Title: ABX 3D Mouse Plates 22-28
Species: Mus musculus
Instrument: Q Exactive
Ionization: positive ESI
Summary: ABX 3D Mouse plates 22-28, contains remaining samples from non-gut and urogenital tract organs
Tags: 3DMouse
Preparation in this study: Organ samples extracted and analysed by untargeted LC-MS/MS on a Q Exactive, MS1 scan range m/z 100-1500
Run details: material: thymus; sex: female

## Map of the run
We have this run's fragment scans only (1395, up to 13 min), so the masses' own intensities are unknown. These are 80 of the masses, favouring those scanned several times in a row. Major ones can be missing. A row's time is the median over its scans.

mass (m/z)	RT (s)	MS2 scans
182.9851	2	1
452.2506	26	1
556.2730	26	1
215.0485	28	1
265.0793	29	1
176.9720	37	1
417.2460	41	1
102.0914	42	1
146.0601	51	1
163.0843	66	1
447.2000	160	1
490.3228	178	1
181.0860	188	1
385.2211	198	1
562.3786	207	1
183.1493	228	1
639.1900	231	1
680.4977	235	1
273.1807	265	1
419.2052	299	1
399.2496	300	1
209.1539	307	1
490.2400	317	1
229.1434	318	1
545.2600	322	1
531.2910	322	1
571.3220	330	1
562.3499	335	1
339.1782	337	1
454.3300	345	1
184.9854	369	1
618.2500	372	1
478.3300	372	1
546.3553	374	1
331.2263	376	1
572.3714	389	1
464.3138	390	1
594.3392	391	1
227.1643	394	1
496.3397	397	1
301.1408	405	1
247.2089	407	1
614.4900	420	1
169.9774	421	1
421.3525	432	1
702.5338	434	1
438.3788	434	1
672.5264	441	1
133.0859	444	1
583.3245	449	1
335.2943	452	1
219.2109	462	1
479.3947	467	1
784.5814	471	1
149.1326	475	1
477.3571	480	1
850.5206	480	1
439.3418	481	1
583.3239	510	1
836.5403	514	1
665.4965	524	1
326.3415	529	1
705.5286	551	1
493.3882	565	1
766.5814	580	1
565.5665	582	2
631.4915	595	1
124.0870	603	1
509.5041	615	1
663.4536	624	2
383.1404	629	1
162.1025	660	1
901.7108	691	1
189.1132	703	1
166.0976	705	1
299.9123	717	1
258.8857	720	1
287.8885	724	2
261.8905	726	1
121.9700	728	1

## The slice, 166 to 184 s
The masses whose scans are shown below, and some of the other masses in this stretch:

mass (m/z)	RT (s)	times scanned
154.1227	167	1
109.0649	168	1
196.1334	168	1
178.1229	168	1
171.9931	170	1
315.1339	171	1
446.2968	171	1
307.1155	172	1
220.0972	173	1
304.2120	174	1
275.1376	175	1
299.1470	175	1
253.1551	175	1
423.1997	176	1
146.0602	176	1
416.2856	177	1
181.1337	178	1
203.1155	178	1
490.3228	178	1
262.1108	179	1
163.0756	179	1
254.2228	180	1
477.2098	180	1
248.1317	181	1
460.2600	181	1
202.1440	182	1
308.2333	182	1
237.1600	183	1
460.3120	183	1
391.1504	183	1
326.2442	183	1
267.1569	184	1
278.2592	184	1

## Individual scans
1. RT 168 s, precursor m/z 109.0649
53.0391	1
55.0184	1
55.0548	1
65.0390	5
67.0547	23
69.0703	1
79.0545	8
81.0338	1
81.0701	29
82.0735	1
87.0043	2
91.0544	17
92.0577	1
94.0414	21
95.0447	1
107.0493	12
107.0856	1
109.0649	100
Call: Ion formula C7H9O+; adduct and structure open.

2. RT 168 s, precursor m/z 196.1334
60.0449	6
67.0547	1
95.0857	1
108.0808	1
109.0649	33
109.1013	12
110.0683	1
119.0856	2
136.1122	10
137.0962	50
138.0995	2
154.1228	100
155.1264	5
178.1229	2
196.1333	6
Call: Ion formula C11H18NO2+; adduct and structure open.

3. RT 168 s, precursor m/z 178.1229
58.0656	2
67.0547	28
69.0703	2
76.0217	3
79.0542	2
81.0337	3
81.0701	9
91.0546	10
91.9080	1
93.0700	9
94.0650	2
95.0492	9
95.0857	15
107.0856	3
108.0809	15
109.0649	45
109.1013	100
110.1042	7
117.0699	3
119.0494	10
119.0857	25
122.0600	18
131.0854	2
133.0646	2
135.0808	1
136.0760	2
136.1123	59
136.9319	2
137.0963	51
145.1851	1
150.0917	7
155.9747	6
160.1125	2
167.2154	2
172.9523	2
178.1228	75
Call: Ion formula C11H16NO+; adduct and structure open.

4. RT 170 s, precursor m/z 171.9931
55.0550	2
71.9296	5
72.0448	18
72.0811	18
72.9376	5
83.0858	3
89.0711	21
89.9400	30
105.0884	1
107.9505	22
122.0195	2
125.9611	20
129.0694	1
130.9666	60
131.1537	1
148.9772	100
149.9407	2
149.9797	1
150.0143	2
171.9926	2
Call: Reads as inorganic or metal-containing ion.

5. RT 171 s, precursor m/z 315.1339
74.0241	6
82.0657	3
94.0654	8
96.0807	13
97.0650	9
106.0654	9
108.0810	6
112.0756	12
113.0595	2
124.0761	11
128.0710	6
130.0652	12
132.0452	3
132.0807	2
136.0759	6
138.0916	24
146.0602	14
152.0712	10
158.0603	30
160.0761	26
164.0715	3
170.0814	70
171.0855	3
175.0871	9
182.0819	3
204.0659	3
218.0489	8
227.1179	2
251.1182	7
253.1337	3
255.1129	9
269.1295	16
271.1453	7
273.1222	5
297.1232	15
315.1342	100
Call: Likely formula C17H18N2O4 ([M+H]+, ion C17H19N2O4+).

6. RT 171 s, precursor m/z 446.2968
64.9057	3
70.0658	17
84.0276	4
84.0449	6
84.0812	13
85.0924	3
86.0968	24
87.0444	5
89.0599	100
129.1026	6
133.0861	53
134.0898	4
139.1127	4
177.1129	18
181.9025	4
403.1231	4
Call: Ion formula C19H44NO10+; adduct and structure open. Likely class: Organooxygen compounds.

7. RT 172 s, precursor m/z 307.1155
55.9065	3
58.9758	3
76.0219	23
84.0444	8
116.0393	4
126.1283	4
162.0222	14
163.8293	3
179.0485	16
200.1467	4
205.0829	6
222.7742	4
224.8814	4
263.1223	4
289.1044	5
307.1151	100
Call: Precursor loses H2O to 289.1044. Ion formula probably C14H20NaO6+. A better scan would help confirm this.

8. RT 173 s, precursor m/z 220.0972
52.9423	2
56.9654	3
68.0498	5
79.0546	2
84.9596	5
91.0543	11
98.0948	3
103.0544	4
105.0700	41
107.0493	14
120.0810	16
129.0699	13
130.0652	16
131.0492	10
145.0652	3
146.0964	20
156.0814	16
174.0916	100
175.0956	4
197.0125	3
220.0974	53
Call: Ion formula C12H14NO3+; adduct and structure open.

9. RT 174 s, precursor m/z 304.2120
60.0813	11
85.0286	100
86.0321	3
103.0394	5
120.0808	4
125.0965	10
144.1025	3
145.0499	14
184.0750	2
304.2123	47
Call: Level 3: CAR 8:0;O | C15H29NO5 | [M+H]+.

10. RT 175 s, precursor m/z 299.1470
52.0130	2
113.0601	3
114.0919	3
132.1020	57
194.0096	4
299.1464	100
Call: Fragments with one fitting formula: 132.1020 C6H14NO2+, 114.0919 C6H12NO+. No confident formula. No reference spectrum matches.

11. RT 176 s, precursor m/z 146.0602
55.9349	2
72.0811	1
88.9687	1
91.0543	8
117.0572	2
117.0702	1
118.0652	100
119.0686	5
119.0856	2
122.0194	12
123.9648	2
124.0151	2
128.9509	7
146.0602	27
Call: Ion formula C9H8NO+; adduct and structure open. Likely class: Indoles and derivatives.

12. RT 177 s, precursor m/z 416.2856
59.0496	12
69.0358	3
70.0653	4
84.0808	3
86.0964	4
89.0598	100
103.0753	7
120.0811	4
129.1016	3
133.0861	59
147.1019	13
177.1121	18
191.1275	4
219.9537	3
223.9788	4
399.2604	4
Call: Likely formula C18H38O9 ([M+NH4]+, ion C18H42NO9+).
Structure candidates for C18H38O9 [M+NH4]+, most likely first: CC(O)COC(C)COCCOCCOCCOCCOCCOCCO (in silico), p=0.13; COCCOCCOCCOCCOCCOCCOCCOCCCO, p=0.05; COCCOCCOCCOCCOCCOCCOCCOCCOC, p=0.05; CC(CO)OCC(C)OCCOCCOCCOCCOCCOCCO (in silico), p=0.03; other, p=0.74

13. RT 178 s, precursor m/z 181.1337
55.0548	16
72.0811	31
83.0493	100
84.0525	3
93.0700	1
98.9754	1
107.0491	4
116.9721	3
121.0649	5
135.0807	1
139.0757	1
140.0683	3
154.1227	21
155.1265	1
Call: Ion formula C10H17N2O+; adduct and structure open.

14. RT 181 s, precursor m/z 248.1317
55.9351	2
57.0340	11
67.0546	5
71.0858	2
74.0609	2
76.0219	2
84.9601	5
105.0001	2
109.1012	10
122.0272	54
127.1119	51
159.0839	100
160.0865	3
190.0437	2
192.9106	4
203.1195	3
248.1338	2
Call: Likely formula C11H21NO3S ([M+H]+, ion C11H22NO3S+).
Structure candidates for C11H21NO3S [M+H]+, most likely first: CCCCCC(=O)CCSCC(N)C(=O)O (in silico), p=0.10; other, p=0.90

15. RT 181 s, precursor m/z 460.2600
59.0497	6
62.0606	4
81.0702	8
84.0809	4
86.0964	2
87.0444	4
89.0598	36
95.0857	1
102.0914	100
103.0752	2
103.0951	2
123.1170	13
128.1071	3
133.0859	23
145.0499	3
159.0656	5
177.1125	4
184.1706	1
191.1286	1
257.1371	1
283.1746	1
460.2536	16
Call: Fragments with one fitting formula: 133.0859 C6H13O3+, 123.1170 C9H15+, 102.0914 C5H12NO+, 89.0598 C4H9O2+, 81.0702 C6H9+. Commonly read as 133.0859 (polyethylene glycol unit), 89.0598 (polyethylene glycol unit), though other structures fit. No confident formula. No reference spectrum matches.

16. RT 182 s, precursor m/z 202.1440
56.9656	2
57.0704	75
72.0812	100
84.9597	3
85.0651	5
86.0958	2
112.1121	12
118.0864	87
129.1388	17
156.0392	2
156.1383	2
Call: Likely formula C10H19NO3 ([M+H]+, ion C10H20NO3+). Likely class: Carboxylic acids and derivatives.
Structure candidates for C10H19NO3 [M+H]+, most likely first: 3-methyl-2-(2-methylbutanoylamino)butanoic acid, CCC(C)C(=O)NC(C(=O)O)C(C)C (in silico), p=0.07; CC(C)CC(=O)NC(C(=O)O)C(C)C, p=0.04; other, p=0.89

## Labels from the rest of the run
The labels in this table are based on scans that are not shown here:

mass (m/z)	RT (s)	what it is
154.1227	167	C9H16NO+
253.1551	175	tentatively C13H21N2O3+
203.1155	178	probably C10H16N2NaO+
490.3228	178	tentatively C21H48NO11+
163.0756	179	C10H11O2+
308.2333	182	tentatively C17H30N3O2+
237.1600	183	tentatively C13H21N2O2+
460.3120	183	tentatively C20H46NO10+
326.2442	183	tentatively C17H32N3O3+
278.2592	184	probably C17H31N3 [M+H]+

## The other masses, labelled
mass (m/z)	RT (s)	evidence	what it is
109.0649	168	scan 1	C7H9O+
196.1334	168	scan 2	C11H18NO2+
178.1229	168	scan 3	C11H16NO+
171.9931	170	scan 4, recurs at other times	probably an inorganic or metal-containing ion (perhaps background, or a peak's tail)
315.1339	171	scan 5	probably C17H18N2O4 [M+H]+
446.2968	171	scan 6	C19H44NO10+
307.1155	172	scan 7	tentatively C14H20NaO6+
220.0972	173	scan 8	C12H14NO3+
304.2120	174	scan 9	CAR 8:0;O, C15H29NO5 [M+H]+
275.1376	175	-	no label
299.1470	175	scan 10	no label
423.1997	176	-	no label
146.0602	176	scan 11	C9H8NO+
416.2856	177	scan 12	probably C18H38O9 [M+NH4]+
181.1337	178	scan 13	C10H17N2O+
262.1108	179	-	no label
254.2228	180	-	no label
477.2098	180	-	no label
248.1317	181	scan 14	probably C11H21NO3S [M+H]+
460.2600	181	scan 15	no label
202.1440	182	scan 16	probably C10H19NO3 [M+H]+
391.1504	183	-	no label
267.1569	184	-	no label